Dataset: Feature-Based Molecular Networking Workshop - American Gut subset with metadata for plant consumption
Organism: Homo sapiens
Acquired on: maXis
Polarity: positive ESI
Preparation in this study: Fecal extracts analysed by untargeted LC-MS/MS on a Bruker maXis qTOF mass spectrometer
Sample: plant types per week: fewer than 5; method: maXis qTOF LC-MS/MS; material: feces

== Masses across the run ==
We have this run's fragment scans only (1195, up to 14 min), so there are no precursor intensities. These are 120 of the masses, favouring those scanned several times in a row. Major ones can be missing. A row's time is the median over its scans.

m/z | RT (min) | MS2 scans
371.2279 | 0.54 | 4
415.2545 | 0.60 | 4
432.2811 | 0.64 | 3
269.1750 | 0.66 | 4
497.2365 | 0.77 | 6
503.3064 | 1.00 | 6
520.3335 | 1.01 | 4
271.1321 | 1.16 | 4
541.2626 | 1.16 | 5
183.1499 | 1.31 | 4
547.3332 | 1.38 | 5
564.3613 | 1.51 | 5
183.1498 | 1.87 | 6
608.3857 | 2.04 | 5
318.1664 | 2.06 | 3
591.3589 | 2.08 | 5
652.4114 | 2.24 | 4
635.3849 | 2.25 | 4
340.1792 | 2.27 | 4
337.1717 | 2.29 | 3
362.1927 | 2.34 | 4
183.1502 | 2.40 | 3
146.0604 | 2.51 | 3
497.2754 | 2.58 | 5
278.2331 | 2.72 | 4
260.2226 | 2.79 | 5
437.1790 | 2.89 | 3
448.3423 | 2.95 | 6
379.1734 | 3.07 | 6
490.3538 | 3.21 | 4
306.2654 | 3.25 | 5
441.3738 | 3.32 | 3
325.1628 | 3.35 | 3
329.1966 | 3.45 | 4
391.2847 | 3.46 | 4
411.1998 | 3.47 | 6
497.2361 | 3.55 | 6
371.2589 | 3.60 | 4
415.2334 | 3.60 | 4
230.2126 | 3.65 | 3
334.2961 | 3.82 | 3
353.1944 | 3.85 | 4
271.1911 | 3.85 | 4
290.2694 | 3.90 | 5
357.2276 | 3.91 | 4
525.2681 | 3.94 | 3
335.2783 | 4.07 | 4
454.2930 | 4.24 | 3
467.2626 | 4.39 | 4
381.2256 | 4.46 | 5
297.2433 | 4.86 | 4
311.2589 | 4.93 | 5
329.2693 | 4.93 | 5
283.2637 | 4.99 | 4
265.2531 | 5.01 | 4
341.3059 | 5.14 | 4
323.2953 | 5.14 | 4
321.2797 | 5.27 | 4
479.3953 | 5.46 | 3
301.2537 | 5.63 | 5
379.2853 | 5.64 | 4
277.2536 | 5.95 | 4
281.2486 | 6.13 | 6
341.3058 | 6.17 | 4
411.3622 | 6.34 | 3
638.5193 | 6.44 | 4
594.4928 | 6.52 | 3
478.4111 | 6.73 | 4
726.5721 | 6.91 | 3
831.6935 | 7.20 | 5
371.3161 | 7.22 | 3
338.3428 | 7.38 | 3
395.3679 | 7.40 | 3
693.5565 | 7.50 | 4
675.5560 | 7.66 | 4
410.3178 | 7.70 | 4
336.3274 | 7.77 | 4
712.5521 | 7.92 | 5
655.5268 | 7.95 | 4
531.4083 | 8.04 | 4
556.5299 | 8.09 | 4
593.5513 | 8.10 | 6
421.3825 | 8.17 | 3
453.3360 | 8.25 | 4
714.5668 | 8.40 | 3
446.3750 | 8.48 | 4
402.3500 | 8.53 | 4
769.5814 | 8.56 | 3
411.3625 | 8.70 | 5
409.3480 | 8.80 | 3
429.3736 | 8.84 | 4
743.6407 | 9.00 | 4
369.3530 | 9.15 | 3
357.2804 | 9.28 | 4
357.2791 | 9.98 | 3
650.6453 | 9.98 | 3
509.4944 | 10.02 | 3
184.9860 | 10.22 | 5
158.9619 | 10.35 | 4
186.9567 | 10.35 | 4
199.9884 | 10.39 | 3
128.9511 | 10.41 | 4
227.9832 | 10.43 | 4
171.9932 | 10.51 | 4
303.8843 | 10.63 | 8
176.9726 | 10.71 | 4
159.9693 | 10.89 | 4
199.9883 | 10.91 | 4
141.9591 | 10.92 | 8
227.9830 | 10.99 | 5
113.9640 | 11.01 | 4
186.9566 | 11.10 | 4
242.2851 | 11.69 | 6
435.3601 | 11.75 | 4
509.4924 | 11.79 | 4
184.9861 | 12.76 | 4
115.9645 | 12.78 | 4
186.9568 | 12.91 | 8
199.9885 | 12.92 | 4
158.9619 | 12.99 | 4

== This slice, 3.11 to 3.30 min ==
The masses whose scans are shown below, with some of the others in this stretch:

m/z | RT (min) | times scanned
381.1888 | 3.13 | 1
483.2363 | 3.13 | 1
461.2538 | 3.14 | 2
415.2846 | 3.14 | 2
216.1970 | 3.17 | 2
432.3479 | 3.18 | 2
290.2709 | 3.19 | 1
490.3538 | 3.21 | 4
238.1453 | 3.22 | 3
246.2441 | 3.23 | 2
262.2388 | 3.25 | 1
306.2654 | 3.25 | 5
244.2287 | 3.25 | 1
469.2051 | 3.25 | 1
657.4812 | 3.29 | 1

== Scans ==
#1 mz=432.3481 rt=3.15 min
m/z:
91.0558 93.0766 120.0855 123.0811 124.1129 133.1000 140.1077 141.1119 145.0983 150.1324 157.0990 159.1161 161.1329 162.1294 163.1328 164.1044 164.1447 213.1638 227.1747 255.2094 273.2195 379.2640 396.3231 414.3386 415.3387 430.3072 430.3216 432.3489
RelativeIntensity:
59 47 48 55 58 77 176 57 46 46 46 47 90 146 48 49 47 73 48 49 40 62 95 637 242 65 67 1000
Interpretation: Ion formula C27H46NO3+; adduct and structure open. Estimated probability 0.98.
Peak assignments:
- 123.0811 C8H11O+
- 124.1129 C8H14N+
- 140.1077 C8H14NO+
- 159.1161 C12H15+
- 161.1329 C12H17+
- 164.1447 C11H18N+
- 213.1638 C16H21+
- 414.3386 C27H44NO2+ (H2O lost)
- 432.3489 C27H46NO3+ precursor

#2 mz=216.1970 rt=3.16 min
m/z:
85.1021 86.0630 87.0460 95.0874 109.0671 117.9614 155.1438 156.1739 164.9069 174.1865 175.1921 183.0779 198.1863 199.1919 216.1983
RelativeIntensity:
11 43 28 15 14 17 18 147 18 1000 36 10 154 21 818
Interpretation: Precursor loses H2O to 198.1863, C2H2O to 174.1865. Ranked ion formulas (unconfirmed): C12H26NO2+, score 0.89. If right, neutral C12H25NO2, [M+H]+. If C12H26NO2+: assigned product ions: 198.1863 C12H24NO+, 174.1865 C10H24NO+, 156.1739 C10H22N+.

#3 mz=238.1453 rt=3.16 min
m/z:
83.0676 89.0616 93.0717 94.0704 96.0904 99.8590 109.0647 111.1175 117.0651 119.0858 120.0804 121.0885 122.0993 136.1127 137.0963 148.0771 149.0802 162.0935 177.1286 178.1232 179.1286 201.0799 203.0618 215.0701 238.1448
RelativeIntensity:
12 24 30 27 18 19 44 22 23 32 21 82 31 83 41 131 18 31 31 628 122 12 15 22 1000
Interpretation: Ion C13H20NO3+, likely [M+H]+ of C13H19NO3; structure open. Estimated probability 0.81.
Peak assignments:
- 109.0647 C7H9O+ (C6H11NO2 lost)
- 119.0858 C9H11+ (C4H9NO3 lost)
- 121.0885 C8H11N+•
- 136.1127 C9H14N+ (C4H6O3 lost)
- 137.0963 C9H13O+ (C4H7NO2 lost)
- 148.0771 C9H10NO+ (C4H10O2 lost)
- 177.1286 C12H17O+ (CH3NO2 lost)
- 178.1232 C11H16NO+ (C2H4O2 lost)
- 238.1448 C13H20NO3+ precursor

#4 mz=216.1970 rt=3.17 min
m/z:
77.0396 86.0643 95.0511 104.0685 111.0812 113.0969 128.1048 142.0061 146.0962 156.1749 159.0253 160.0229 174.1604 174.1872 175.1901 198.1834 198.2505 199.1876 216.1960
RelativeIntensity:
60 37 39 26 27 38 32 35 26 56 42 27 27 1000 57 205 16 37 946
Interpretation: Best ion formula, uncertain: C12H26NO2+. This spectrum alone may not be enough to confirm it.

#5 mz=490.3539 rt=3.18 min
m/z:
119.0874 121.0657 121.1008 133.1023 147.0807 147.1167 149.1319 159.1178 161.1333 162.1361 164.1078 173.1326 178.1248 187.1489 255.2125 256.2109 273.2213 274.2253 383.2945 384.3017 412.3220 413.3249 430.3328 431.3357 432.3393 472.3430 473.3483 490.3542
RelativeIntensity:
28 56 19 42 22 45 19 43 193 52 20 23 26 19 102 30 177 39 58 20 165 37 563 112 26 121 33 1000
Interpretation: Ion C29H48NO5+, likely [M+H]+ of C29H47NO5; structure open. Estimated probability 0.93.
Peak assignments:
- 121.0657 C8H9O+
- 133.1023 C10H13+
- 147.1167 C11H15+
- 159.1178 C12H15+
- 161.1333 C12H17+
- 173.1326 C13H17+
- 255.2125 C19H27+
- 273.2213 C19H29O+
- 383.2945 C26H39O2+ (C3H9NO3 lost)
- 412.3220 C27H42NO2+ (C2H6O3 lost)
- 430.3328 C27H44NO3+ (C2H4O2 lost)
- 472.3430 C29H46NO4+ (H2O lost)
- 490.3542 C29H48NO5+ precursor
Structure candidates for C29H47NO5 [M+H]+, most likely first:
- CC(=O)OC1CC(CO)CNC12OC1CC3C4CCC5CC(O)CCC5(C)C4CCC3(C)C1C2C (in silico): 15%
- CC(=O)OC1CCC2(C)C(CCC3C2CCC2(C)C3CC3OC4(NCC(CO)CC4O)C(C)C32)C1 (in silico): 3%
- not listed: 82%

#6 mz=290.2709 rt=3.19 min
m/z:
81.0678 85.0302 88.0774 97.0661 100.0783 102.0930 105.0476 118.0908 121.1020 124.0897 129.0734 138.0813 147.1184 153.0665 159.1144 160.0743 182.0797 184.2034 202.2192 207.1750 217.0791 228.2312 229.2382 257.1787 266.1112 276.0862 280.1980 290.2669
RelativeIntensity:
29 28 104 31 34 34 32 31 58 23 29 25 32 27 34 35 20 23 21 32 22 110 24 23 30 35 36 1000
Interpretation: Unknown.

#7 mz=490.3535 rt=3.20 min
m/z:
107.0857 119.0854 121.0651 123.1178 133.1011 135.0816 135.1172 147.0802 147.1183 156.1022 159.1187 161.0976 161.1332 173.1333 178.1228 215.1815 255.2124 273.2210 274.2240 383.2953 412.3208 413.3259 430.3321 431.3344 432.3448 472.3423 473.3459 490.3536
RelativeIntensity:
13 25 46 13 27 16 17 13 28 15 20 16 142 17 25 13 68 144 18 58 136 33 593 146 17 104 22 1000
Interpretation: Ion formula C29H48NO5+; adduct and structure open. Estimated probability 1.00. Class: Steroids and steroid derivatives.
Peak assignments:
- 119.0854 C9H11+
- 121.0651 C8H9O+
- 133.1011 C10H13+
- 147.1183 C11H15+
- 161.1332 C12H17+
- 178.1228 C11H16NO+
- 255.2124 C19H27+
- 273.2210 C19H29O+
- 383.2953 C26H39O2+ (C3H9NO3 lost)
- 412.3208 C27H42NO2+ (C2H6O3 lost)
- 430.3321 C27H44NO3+ (C2H4O2 lost)
- 472.3423 C29H46NO4+ (H2O lost)
- 490.3536 C29H48NO5+ precursor

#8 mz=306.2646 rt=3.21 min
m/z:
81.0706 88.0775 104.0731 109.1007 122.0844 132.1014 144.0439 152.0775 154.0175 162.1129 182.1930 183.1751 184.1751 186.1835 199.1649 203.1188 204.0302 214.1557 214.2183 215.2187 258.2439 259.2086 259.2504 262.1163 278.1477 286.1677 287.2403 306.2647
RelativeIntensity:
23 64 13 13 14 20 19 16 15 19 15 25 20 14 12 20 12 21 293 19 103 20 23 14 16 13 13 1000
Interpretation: Best ion formula, uncertain: C16H36NO4+. Estimated probability 0.59.
Peak assignments:
- 81.0706 C6H9+
- 109.1007 C8H13+
- 132.1014 C6H14NO2+ (C10H22O2 lost)
- 162.1129 C7H16NO3+ (C9H20O lost)
- 214.2183 C13H28NO+ (C3H8O3 lost)
- 258.2439 C15H32NO2+ (CH4O2 lost)
- 306.2647 C16H36NO4+ precursor
Structure candidates, most likely first:
- CCCCCCCCCC[N+]([O-])(CCO)CCOCCO as [M+H]+ (in silico): 5%
- 10,16-dihydroxyhexadecanoic acid, O=C(O)CCCCCCCCC(O)CCCCCCO as [M+NH4]+: 5%
- not listed: 90%

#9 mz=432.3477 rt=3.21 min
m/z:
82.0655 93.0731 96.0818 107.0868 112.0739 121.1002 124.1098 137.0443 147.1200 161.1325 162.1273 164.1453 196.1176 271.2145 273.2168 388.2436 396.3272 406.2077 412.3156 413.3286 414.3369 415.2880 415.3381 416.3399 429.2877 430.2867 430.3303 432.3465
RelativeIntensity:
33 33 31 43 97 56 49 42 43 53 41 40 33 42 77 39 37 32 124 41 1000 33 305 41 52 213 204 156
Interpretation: Ion formula C27H46NO3+; adduct and structure open. Estimated probability 0.99.
Peak assignments:
- 107.0868 C8H11+
- 161.1325 C12H17+
- 162.1273 C11H16N+
- 414.3369 C27H44NO2+ (H2O lost)
- 432.3465 C27H46NO3+ precursor

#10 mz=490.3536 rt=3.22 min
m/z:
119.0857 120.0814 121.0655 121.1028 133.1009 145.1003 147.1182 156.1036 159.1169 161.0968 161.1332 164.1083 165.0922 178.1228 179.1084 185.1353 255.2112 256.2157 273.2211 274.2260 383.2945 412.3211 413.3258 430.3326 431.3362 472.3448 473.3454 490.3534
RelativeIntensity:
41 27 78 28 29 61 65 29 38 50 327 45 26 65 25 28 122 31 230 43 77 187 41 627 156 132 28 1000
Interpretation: Ion C29H48NO5+, likely [M+H]+ of C29H47NO5; structure open. Estimated probability 0.93. Class: Steroids and steroid derivatives.
Peak assignments:
- 119.0857 C9H11+
- 120.0814 C8H10N+
- 121.0655 C8H9O+
- 133.1009 C10H13+
- 147.1182 C11H15+
- 159.1169 C12H15+
- 161.0968 C11H13O+
- 161.1332 C12H17+
- 164.1083 C10H14NO+
- 165.0922 C10H13O2+
- 178.1228 C11H16NO+
- 179.1084 C11H15O2+
- 255.2112 C19H27+
- 273.2211 C19H29O+
- 383.2945 C26H39O2+ (C3H9NO3 lost)
- 412.3211 C27H42NO2+ (C2H6O3 lost)
- 430.3326 C27H44NO3+ (C2H4O2 lost)
- 472.3448 C29H46NO4+ (H2O lost)
- 490.3534 C29H48NO5+ precursor
Structure candidates for C29H47NO5 [M+H]+, most likely first:
- CC(=O)OC1CC(CO)CNC12OC1CC3C4CCC5CC(O)CCC5(C)C4CCC3(C)C1C2C (in silico): 15%
- CC(=O)OC1CCC2(C)C(CCC3C2CCC2(C)C3CC3OC4(NCC(CO)CC4O)C(C)C32)C1 (in silico): 3%
- not listed: 82%

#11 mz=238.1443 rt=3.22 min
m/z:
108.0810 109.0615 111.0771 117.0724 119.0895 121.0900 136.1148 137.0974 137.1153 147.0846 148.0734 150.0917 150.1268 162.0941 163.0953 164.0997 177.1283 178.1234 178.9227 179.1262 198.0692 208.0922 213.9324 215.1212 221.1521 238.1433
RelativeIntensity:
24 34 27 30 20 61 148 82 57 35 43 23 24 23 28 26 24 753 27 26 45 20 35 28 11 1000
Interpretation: Ion C13H20NO3+, likely [M+H]+ of C13H19NO3; structure open. A better scan would help confirm this. Estimated probability 0.82.
Peak assignments:
- 137.0974 C9H13O+ (C4H7NO2 lost)
- 178.1234 C11H16NO+ (C2H4O2 lost)
- 238.1433 C13H20NO3+ precursor

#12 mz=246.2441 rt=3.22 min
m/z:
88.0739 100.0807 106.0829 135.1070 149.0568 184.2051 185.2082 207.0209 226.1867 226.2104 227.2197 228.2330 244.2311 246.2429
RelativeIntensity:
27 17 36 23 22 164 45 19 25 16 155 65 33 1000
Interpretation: Ion C14H32NO2+, likely [M+H]+ of C14H31NO2; structure open.

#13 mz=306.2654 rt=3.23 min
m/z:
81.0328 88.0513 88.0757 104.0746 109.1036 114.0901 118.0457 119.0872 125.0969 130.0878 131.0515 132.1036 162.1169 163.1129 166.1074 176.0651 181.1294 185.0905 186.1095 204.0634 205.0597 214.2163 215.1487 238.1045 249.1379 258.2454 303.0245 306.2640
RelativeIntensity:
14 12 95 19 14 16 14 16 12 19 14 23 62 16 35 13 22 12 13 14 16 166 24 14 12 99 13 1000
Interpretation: By mass alone: 88.0757 C4H10NO+.

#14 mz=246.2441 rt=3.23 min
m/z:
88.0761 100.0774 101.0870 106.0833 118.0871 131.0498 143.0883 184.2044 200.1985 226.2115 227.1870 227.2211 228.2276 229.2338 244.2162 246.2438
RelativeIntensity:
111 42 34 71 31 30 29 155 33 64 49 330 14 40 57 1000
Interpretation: Ion formula C14H32NO2+; adduct and structure open. A better scan would help confirm this.

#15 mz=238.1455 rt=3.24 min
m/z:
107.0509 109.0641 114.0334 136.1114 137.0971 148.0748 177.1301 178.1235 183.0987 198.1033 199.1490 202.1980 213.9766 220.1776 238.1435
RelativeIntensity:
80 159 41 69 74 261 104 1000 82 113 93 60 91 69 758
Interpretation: Ion C13H20NO3+, likely [M+H]+ of C13H19NO3; structure open. A better scan would help confirm this. Estimated probability 0.76.
Peak assignments:
- 109.0641 C7H9O+ (C6H11NO2 lost)
- 136.1114 C9H14N+ (C4H6O3 lost)
- 137.0971 C9H13O+ (C4H7NO2 lost)
- 178.1235 C11H16NO+ (C2H4O2 lost)
- 238.1435 C13H20NO3+ precursor

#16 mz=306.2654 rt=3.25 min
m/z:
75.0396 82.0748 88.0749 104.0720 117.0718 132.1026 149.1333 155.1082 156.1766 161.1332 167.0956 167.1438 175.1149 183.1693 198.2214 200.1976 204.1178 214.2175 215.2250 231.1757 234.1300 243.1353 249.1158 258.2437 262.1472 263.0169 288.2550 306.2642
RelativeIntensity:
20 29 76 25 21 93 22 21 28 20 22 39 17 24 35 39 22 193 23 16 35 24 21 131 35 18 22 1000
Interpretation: Precursor loses H2O to 288.2550. Ranked ion formulas (unconfirmed): C16H36NO4+, score 0.79. If C16H36NO4+: peaks explained: 288.2550 C16H34NO3+, 258.2437 C15H32NO2+, 214.2175 C13H28NO+, 198.2214 C13H28N+, 167.1438 C11H19O+, 161.1332 C12H17+, 155.1082 C9H15O2+, 149.1333 C11H17+, 132.1026 C6H14NO2+, 104.0720 C4H10NO2+, 88.0749 C4H10NO+.

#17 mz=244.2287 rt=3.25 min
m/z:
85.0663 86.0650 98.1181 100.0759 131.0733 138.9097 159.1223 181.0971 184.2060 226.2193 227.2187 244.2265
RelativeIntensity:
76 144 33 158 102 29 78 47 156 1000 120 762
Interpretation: Best ion formula, uncertain: C14H30NO2+. Another ion of the same compound would help confirm this.

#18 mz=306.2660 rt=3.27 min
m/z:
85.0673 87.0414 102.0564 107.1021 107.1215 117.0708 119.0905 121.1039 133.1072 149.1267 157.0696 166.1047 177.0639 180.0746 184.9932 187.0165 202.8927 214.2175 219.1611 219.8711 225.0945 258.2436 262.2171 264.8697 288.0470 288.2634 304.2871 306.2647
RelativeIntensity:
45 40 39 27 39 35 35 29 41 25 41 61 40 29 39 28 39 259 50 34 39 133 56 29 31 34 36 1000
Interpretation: Unknown.

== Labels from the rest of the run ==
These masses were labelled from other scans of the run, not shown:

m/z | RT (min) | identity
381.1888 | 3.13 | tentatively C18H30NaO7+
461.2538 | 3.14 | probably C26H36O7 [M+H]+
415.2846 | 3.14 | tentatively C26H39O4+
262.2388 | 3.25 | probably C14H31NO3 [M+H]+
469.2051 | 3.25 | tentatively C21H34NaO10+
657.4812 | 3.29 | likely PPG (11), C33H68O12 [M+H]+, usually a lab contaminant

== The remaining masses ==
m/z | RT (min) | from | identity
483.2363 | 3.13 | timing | probably [M+Na]+ of the molecule that gives 461.2538 (C26H36O7)
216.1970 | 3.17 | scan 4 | tentatively C12H26NO2+
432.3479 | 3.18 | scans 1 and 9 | C27H46NO3+
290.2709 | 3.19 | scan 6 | unknown
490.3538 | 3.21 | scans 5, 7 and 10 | probably C29H47NO5 [M+H]+
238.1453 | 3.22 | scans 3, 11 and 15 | probably C13H19NO3 [M+H]+
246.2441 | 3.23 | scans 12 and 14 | probably C14H31NO2 [M+H]+
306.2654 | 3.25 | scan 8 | tentatively C16H36NO4+
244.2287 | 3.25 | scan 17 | tentatively C14H30NO2+

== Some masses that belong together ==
- At 3.14 min, 2 masses probably come from one molecule, C26H36O7: 461.2538 [M+H]+ and 483.2363 [M+Na]+.